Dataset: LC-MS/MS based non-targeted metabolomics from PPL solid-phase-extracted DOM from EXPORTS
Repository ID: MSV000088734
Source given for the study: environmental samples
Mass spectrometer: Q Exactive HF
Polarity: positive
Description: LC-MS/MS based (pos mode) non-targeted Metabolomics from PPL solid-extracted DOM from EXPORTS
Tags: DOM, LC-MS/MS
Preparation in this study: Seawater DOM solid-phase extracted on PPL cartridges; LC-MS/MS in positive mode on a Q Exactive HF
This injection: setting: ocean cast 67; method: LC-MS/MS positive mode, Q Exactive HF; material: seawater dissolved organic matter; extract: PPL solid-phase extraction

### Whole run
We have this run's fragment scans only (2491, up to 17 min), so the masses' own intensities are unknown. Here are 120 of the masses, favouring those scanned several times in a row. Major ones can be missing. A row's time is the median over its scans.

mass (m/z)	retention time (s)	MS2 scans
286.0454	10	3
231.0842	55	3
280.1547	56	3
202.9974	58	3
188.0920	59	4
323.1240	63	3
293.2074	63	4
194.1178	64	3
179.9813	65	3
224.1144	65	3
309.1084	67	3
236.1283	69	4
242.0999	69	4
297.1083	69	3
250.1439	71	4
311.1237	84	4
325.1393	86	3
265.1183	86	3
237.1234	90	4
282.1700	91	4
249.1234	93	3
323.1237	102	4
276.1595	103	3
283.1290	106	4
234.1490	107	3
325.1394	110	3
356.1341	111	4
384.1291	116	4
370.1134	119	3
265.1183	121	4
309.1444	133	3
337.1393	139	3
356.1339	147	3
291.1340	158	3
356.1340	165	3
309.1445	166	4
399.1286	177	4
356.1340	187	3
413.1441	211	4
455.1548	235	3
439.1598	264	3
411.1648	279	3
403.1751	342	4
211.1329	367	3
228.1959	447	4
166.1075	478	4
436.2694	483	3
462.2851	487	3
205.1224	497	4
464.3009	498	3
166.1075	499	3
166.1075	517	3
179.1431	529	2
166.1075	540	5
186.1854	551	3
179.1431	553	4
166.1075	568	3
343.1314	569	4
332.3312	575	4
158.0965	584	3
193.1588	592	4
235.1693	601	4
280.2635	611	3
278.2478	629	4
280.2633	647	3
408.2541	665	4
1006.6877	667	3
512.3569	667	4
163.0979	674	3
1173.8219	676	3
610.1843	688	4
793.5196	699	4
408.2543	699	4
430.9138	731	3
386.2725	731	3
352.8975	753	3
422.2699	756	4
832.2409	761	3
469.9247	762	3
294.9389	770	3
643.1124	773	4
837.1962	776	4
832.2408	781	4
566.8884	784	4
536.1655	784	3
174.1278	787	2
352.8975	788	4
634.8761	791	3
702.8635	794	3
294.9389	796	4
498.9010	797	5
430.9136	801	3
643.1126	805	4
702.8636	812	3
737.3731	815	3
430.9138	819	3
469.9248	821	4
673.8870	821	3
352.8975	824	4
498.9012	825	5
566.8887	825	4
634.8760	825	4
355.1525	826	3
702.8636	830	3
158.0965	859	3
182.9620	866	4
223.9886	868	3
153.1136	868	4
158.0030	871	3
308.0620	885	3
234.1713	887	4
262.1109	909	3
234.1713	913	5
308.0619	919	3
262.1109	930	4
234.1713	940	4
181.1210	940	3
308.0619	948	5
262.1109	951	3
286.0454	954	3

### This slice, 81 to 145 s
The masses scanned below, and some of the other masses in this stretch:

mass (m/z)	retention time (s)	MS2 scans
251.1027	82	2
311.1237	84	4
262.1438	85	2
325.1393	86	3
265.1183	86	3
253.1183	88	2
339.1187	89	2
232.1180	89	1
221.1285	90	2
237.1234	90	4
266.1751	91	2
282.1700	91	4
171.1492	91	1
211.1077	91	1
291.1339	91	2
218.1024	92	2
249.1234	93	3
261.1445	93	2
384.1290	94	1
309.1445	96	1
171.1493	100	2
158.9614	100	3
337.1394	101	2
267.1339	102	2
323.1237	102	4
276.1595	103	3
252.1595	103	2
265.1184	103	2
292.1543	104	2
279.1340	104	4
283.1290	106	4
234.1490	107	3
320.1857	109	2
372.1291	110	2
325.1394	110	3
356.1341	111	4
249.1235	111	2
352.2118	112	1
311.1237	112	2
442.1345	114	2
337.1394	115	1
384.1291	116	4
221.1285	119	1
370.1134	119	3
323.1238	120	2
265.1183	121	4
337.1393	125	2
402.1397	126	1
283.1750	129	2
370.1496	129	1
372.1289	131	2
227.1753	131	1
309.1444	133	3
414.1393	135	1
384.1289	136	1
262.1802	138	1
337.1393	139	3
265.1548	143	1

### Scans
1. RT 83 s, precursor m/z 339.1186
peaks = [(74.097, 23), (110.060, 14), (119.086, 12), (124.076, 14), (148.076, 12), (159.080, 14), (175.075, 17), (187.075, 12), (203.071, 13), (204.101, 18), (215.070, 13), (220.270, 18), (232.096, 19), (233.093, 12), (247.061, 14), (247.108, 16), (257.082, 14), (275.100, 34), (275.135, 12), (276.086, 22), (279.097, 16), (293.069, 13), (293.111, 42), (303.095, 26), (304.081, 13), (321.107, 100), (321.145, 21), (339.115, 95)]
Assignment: Best ion formula, uncertain: C15H19N2O7+.

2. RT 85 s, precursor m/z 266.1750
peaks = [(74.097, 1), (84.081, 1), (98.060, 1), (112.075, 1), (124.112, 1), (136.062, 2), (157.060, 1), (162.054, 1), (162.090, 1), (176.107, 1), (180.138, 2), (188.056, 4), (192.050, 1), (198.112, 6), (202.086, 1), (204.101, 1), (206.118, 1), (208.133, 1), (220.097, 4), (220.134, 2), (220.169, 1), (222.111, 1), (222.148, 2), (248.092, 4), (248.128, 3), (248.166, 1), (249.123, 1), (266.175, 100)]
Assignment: Best ion formula, uncertain: C15H24NO3+.

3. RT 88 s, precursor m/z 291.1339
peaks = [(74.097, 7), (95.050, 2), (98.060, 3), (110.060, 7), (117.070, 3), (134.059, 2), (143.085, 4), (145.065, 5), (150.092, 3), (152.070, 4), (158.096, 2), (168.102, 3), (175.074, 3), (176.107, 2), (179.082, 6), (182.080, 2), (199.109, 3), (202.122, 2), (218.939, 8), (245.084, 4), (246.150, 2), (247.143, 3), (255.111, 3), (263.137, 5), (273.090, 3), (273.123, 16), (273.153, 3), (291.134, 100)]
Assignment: Ion C15H19N2O4+, likely [M+H]+ of C15H18N2O4; structure open.

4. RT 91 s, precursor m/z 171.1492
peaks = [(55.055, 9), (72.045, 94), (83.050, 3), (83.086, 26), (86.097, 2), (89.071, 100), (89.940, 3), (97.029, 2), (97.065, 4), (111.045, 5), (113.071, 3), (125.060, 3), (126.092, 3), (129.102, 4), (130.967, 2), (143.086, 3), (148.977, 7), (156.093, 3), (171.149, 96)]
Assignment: Ion C9H19N2O+, likely [M+H]+ of C9H18N2O; structure open.
Fragment ions:
  m/z 171.149 C9H19N2O+ precursor
  m/z 97.065 C6H9O+ loss of C3H10N2
  m/z 89.071 C3H9N2O+ loss of C6H10
  m/z 83.086 C6H11+ loss of C3H8N2O
  m/z 72.045 C3H6NO+ loss of C6H13N
  m/z 55.055 C4H7+
Candidates for C9H18N2O [M+H]+, with the chance of each:
  3-Cyclohexyl-1,1-dimethylurea, CN(C)C(=O)NC1CCCCC1 (0.14)
  none of these (0.86)

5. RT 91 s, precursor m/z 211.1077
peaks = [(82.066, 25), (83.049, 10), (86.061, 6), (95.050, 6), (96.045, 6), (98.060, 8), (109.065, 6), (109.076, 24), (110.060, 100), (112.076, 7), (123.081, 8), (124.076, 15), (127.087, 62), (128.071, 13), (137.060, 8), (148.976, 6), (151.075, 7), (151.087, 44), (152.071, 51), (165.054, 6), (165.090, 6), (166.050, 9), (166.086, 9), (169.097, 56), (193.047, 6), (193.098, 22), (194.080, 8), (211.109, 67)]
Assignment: Ion formula C10H15N2O3+; adduct and structure open.
Fragment ions:
  m/z 211.109 C10H15N2O3+ precursor
  m/z 193.098 C10H13N2O2+ loss of H2O
  m/z 169.097 C8H13N2O2+ loss of C2H2O
  m/z 166.086 C9H12NO2+ loss of CH3NO
  m/z 166.050 C8H8NO3+ loss of C2H7N
  m/z 152.071 C8H10NO2+ loss of C2H5NO
  m/z 151.087 C8H11N2O+ loss of C2H4O2
  m/z 137.060 C8H9O2+ loss of C2H6N2O
  m/z 128.071 C6H10NO2+ loss of C4H5NO
  m/z 127.087 C6H11N2O+ loss of C4H4O2
  m/z 124.076 C7H10NO+ loss of C3H5NO2
  m/z 123.081 C8H11O+ loss of C2H4N2O2
  m/z 112.076 C6H10NO+ loss of C4H5NO2
  m/z 110.060 C6H8NO+
  m/z 109.076 C6H9N2+
  m/z 109.065 C7H9O+
  m/z 98.060 C5H8NO+
  m/z 96.045 C5H6NO+
  m/z 95.050 C6H7O+
  m/z 86.061 C4H8NO+
  m/z 83.049 C5H7O+
  m/z 82.066 C5H8N+

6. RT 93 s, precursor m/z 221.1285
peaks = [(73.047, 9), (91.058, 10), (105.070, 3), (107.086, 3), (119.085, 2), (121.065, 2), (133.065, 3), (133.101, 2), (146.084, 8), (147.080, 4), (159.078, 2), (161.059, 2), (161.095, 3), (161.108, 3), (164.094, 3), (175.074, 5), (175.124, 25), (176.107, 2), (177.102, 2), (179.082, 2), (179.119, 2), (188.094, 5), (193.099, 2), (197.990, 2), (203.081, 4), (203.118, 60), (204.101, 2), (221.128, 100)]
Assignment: Ion C12H17N2O2+, likely [M+H]+ of C12H16N2O2; structure open. A better scan would help confirm this.
Fragment ions:
  m/z 221.128 C12H17N2O2+ precursor
  m/z 203.118 C12H15N2O+ loss of H2O
  m/z 176.107 C11H14NO+ loss of CH3NO
  m/z 175.124 C11H15N2+ loss of CH2O2
  m/z 161.108 C10H13N2+ loss of C2H4O2
  m/z 147.080 C10H11O+ loss of C2H6N2O
  m/z 146.084 C9H10N2+•
  m/z 133.065 C9H9O+ loss of C3H8N2O
  m/z 107.086 C8H11+
  m/z 105.070 C8H9+

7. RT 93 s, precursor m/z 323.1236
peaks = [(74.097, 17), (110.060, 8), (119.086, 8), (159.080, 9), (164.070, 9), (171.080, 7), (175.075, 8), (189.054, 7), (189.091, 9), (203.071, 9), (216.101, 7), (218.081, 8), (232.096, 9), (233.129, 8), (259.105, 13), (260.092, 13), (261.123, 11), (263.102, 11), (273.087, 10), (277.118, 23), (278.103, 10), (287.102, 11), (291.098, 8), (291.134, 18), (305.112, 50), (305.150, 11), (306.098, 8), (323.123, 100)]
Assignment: Ion formula C15H19N2O6+; adduct and structure open.

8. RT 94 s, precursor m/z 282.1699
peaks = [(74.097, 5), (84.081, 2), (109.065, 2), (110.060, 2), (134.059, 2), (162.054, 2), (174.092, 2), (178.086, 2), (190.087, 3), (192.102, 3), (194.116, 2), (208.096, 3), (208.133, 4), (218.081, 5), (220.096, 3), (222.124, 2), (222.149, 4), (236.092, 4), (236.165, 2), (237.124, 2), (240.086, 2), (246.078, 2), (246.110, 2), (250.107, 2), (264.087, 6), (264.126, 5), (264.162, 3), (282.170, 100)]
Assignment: Ion formula C15H24NO4+; adduct and structure open.

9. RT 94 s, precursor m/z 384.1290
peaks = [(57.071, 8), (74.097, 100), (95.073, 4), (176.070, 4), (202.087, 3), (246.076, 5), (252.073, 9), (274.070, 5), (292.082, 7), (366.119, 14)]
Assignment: Ion C17H22NO9+, likely [M+H]+ of C17H21NO9; structure open. A better scan would help confirm this.
Fragment ions:
  m/z 366.119 C17H20NO8+ loss of H2O
  m/z 292.082 C14H14NO6+ loss of C3H8O3
  m/z 252.073 C8H14NO8+
  m/z 246.076 C13H12NO4+
  m/z 74.097 C4H12N+
  m/z 57.071 C4H9+

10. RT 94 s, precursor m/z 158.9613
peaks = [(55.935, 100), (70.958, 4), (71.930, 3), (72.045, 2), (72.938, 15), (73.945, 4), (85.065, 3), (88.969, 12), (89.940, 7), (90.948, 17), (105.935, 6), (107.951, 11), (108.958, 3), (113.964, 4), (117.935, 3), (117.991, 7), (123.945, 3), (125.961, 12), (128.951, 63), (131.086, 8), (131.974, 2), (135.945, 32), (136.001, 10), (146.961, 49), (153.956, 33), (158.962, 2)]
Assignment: Reads as salt cluster ion.

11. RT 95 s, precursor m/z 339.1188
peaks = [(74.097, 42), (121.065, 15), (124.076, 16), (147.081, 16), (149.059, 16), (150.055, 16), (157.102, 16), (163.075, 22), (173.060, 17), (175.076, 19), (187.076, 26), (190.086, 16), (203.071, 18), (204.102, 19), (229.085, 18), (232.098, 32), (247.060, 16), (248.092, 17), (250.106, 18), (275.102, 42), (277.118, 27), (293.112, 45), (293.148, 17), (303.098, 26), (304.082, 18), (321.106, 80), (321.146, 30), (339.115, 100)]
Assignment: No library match. Formula: undetermined. Losses from the precursor: H2O + NH3 to 304.082, 2 H2O to 303.098. Low-mass fragments fit 157.102 C12H13+, 150.055 C8H8NO2+, 124.076 C7H10NO+, 121.065 C8H9O+.

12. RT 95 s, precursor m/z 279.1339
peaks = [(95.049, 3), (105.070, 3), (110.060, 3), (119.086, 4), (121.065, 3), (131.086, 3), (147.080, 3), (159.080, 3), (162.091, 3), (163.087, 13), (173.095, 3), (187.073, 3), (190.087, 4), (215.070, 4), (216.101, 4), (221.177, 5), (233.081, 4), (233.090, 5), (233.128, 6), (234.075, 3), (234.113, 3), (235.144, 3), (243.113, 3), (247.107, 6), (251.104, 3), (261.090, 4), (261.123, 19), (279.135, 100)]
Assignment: Ion C14H19N2O4+, likely [M+H]+ of C14H18N2O4; structure open.
Fragment ions:
  m/z 279.135 C14H19N2O4+ precursor
  m/z 261.123 C14H17N2O3+ loss of H2O
  m/z 251.104 C12H15N2O4+ loss of C2H4
  m/z 247.107 C13H15N2O3+ loss of CH4O
  m/z 243.113 C14H15N2O2+ loss of 2 H2O
  m/z 235.144 C13H19N2O2+ loss of CO2
  m/z 234.113 C13H16NO3+ loss of CH3NO
  m/z 233.128 C13H17N2O2+ loss of CH2O2
  m/z 233.081 C13H13O4+ loss of CH6N2
  m/z 215.070 C13H11O3+
  m/z 190.087 C11H12NO2+ loss of C3H7NO2
  m/z 187.073 C7H11N2O4+ loss of C7H8
  m/z 163.087 C9H11N2O+
  m/z 162.091 C10H12NO+
  m/z 159.080 C11H11O+
  m/z 147.080 C10H11O+
  m/z 131.086 C10H11+
  m/z 121.065 C8H9O+
  m/z 119.086 C9H11+
  m/z 110.060 C6H8NO+
  m/z 105.070 C8H9+
  m/z 95.049 C6H7O+

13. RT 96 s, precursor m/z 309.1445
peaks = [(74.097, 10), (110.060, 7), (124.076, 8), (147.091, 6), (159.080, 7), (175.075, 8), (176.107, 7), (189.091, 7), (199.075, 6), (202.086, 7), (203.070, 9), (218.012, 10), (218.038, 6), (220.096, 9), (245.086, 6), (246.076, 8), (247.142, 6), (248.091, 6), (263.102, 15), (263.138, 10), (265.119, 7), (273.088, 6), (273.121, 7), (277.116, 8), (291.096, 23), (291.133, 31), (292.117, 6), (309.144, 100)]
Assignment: Ion C15H21N2O5+, likely [M+H]+ of C15H20N2O5; structure open.

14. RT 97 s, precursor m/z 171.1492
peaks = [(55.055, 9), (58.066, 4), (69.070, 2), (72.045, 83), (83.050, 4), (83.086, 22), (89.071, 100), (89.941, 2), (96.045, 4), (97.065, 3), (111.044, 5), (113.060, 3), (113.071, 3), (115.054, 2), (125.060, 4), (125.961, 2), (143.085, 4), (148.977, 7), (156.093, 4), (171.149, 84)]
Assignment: Ion C9H19N2O+, likely [M+H]+ of C9H18N2O; structure open.
Fragment ions:
  m/z 171.149 C9H19N2O+ precursor
  m/z 89.071 C3H9N2O+ loss of C6H10
  m/z 83.086 C6H11+ loss of C3H8N2O
  m/z 72.045 C3H6NO+ loss of C6H13N
  m/z 58.066 C3H8N+
  m/z 55.055 C4H7+
Candidates for C9H18N2O [M+H]+, with the chance of each:
  3-Cyclohexyl-1,1-dimethylurea, CN(C)C(=O)NC1CCCCC1 (0.14)
  none of these (0.86)

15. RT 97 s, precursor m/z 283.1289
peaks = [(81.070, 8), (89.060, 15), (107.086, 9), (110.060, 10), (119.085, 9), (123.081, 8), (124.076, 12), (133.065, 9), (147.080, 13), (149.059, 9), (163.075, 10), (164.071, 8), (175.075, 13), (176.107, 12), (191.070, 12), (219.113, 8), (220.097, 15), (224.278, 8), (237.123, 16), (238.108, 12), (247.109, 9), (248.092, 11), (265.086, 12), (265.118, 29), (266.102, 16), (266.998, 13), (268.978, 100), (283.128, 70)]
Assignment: Best ion formula, uncertain: C13H19N2O5+.

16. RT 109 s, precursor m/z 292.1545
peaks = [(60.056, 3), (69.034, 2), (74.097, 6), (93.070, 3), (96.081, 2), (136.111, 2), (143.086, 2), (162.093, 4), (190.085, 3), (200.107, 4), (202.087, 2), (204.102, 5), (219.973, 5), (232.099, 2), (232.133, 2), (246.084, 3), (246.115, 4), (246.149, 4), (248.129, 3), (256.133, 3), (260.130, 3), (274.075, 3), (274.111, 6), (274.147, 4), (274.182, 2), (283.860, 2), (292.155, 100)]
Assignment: Ion formula C16H22NO4+; adduct and structure open.
Fragment ions:
  m/z 292.155 C16H22NO4+ precursor
  m/z 256.133 C16H18NO2+ loss of 2 H2O
  m/z 248.129 C14H18NO3+ loss of C2H4O
  m/z 246.149 C15H20NO2+ loss of CH2O2
  m/z 232.133 C14H18NO2+ loss of C2H4O2
  m/z 204.102 C12H14NO2+ loss of C4H8O2
  m/z 202.087 C12H12NO2+ loss of C4H10O2
  m/z 200.107 C13H14NO+ loss of C3H8O3
  m/z 162.093 C10H12NO+
  m/z 143.086 C11H11+
  m/z 96.081 C6H10N+
  m/z 93.070 C7H9+
  m/z 74.097 C4H12N+
  m/z 69.034 C4H5O+
Candidates for C16H21NO4 [M+H]+, with the chance of each:
  4-cyano-4-(3,4-dimethoxyphenyl)-5-methylhexanoic acid, COc1ccc(C(C#N)(CCC(=O)O)C(C)C)cc1OC (0.32)
  none of these (0.68)

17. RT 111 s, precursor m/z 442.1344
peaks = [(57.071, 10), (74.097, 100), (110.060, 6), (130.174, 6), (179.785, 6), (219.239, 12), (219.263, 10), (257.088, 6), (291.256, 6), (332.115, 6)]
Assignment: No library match. Formula candidates: C19H24NO11+, score 0.71. If C19H24NO11+: assigned product ions: 332.115 C17H18NO6+, 257.088 C8H17O9+, 57.071 C4H9+.

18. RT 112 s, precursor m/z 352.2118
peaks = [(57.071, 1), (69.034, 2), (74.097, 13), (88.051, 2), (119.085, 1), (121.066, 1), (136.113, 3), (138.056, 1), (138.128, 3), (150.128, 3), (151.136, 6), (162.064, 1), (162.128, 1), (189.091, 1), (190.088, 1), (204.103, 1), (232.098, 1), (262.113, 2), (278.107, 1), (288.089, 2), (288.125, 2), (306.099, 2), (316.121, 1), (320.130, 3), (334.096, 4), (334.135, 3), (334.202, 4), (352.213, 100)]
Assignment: Tentatively dipivefrin, CNCC(O)c1ccc(OC(=O)C(C)(C)C)c(OC(=O)C(C)(C)C)c1 (C19H29NO5, [M+H]+).
Fragment ions:
  m/z 352.213 C19H30NO5+ precursor
  m/z 334.202 C19H28NO4+ loss of H2O
  m/z 204.103 C12H14NO2+
  m/z 189.091 C12H13O2+
  m/z 162.128 C11H16N+
  m/z 150.128 C10H16N+
  m/z 138.128 C9H16N+
  m/z 138.056 C7H8NO2+
  m/z 136.113 C9H14N+
  m/z 121.066 C8H9O+
  m/z 119.085 C9H11+
  m/z 74.097 C4H12N+
  m/z 69.034 C4H5O+
  m/z 57.071 C4H9+
Candidates for C19H29NO5 [M+H]+, with the chance of each:
  dipivefrin, CNCC(O)c1ccc(OC(=O)C(C)(C)C)c(OC(=O)C(C)(C)C)c1 (0.57)
  none of these (0.43)

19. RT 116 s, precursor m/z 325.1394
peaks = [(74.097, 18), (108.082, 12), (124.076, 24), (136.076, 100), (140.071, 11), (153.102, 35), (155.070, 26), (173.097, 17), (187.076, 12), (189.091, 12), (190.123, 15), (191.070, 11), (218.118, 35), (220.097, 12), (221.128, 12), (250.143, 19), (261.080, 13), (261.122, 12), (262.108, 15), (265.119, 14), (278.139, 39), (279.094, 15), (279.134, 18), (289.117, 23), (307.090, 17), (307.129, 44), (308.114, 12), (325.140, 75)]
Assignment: Ion formula C15H21N2O6+; adduct and structure open.
Fragment ions:
  m/z 325.140 C15H21N2O6+ precursor
  m/z 308.114 C15H18NO6+ loss of NH3
  m/z 307.129 C15H19N2O5+ loss of H2O
  m/z 279.134 C14H19N2O4+ loss of CH2O2
  m/z 265.119 C13H17N2O4+ loss of C2H4O2
  m/z 262.108 C14H16NO4+ loss of CH5NO2
  m/z 221.128 C12H17N2O2+
  m/z 220.097 C12H14NO3+
  m/z 218.118 C13H16NO2+
  m/z 190.123 C12H16NO+
  m/z 189.091 C12H13O2+
  m/z 187.076 C12H11O2+
  m/z 173.097 C12H13O+
  m/z 155.070 C8H11O3+
  m/z 153.102 C8H13N2O+
  m/z 140.071 C7H10NO2+
  m/z 136.076 C8H10NO+
  m/z 124.076 C7H10NO+
  m/z 108.082 C7H10N+
  m/z 74.097 C4H12N+

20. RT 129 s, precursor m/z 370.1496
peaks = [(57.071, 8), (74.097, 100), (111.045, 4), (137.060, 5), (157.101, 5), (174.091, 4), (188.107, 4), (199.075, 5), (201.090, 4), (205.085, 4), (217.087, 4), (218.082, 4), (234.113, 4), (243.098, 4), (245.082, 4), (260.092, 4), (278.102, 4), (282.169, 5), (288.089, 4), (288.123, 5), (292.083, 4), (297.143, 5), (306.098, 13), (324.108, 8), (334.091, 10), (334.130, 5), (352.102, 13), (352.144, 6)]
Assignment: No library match. Formula candidates: C17H24NO8+, score 0.60. If C17H24NO8+: peaks explained: 334.130 C17H20NO6+, 324.108 C15H18NO7+, 306.098 C15H16NO6+, 292.083 C14H14NO6+, 288.123 C16H18NO4+, 260.092 C14H14NO4+, 234.113 C13H16NO3+, 199.075 C13H11O2+, 157.101 C12H13+, 137.060 C8H9O2+, 57.071 C4H9+.

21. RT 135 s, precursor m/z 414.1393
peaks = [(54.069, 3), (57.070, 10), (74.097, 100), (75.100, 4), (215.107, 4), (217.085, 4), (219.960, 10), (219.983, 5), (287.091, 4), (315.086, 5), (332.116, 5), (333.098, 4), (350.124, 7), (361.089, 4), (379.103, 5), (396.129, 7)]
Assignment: Ion C19H23ClF2N3O3+; neutral C19H22ClF2N3O3, RDBE 9; structure open.
Fragment ions:
  m/z 396.129 C19H21ClF2N3O2+ loss of H2O
  m/z 379.103 C19H18ClF2N2O2+ loss of H2O + NH3
  m/z 350.124 C18H19ClF2N3+ loss of CH2O2 + H2O
  m/z 333.098 C18H16ClF2N2+
  m/z 332.116 C17H19ClN3O2+ loss of C2H4F2O
  m/z 74.097 C4H12N+
  m/z 57.070 C4H9+

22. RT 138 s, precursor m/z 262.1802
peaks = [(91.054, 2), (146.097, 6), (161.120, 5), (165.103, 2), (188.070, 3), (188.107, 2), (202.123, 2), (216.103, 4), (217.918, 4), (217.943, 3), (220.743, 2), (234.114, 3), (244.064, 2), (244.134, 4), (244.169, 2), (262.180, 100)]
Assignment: Ion C16H24NO2+, likely [M+H]+ of C16H23NO2; structure open.

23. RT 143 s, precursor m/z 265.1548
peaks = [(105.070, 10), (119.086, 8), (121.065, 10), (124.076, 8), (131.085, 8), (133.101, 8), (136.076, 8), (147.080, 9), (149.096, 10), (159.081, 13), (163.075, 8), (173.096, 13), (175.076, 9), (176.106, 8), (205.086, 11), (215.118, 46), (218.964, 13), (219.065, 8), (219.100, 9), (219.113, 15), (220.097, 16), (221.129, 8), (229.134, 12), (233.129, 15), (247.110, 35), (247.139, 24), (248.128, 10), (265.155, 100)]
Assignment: Ion formula C14H21N2O3+; adduct and structure open. This ion alone may not settle the call.
Fragment ions:
  m/z 265.155 C14H21N2O3+ precursor
  m/z 248.128 C14H18NO3+ loss of NH3
  m/z 233.129 C13H17N2O2+ loss of CH4O
  m/z 229.134 C14H17N2O+ loss of 2 H2O
  m/z 221.129 C12H17N2O2+ loss of C2H4O
  m/z 220.097 C12H14NO3+ loss of C2H7N
  m/z 219.113 C12H15N2O2+ loss of C2H6O
  m/z 215.118 C13H15N2O+
  m/z 205.086 C12H13O3+ loss of C2H8N2
  m/z 175.076 C11H11O2+ loss of C3H10N2O
  m/z 173.096 C12H13O+ loss of C2H8N2O2
  m/z 163.075 C10H11O2+
  m/z 159.081 C11H11O+
  m/z 149.096 C10H13O+
  m/z 147.080 C10H11O+
  m/z 136.076 C8H10NO+
  m/z 133.101 C10H13+
  m/z 131.085 C10H11+
  m/z 124.076 C7H10NO+
  m/z 121.065 C8H9O+
  m/z 119.086 C9H11+
  m/z 105.070 C8H9+

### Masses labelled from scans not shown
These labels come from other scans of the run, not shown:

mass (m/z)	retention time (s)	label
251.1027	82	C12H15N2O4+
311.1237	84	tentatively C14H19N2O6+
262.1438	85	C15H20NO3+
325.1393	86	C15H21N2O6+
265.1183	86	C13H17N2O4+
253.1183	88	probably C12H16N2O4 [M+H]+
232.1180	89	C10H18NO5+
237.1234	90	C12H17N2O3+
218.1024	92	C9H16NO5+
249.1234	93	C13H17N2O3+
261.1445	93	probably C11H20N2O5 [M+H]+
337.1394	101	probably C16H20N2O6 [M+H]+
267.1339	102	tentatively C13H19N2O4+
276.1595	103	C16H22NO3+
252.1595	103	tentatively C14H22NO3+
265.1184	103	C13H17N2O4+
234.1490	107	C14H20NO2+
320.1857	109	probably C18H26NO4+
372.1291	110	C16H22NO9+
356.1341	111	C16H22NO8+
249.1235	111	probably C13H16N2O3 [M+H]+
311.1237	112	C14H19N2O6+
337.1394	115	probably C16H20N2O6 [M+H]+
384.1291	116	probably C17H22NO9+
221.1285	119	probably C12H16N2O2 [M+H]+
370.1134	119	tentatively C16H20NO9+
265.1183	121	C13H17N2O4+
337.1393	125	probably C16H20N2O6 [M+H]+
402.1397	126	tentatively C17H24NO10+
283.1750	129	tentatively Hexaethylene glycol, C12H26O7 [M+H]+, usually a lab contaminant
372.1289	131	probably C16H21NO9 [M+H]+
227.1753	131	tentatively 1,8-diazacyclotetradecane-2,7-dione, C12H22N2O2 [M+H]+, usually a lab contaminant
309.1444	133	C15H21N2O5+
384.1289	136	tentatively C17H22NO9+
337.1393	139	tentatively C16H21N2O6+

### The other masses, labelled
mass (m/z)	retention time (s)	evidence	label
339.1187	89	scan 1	tentatively C15H19N2O7+
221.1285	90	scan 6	probably C12H16N2O2 [M+H]+
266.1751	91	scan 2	tentatively C15H24NO3+
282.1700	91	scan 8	probably C15H24NO4+
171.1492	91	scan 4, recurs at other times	probably C9H18N2O [M+H]+ (perhaps background, or a peak's tail)
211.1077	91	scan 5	C10H15N2O3+
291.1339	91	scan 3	probably C15H18N2O4 [M+H]+
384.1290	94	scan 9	probably C17H21NO9 [M+H]+
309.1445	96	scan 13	probably C15H20N2O5 [M+H]+
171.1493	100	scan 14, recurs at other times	probably C9H18N2O [M+H]+ (perhaps background, or a peak's tail)
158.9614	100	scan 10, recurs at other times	probably a salt cluster ion (perhaps background, or a peak's tail)
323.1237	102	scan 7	probably C15H19N2O6+
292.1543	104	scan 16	C16H22NO4+
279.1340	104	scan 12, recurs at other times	probably C14H18N2O4 [M+H]+ (perhaps background, or a peak's tail)
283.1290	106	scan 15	tentatively C13H19N2O5+
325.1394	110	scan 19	C15H21N2O6+
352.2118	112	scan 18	tentatively dipivefrin, C19H29NO5 [M+H]+
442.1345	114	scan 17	unassigned
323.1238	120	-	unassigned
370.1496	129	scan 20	unassigned
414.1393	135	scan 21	C19H23ClF2N3O3+
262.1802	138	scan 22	probably C16H23NO2 [M+H]+
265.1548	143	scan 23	probably C14H21N2O3+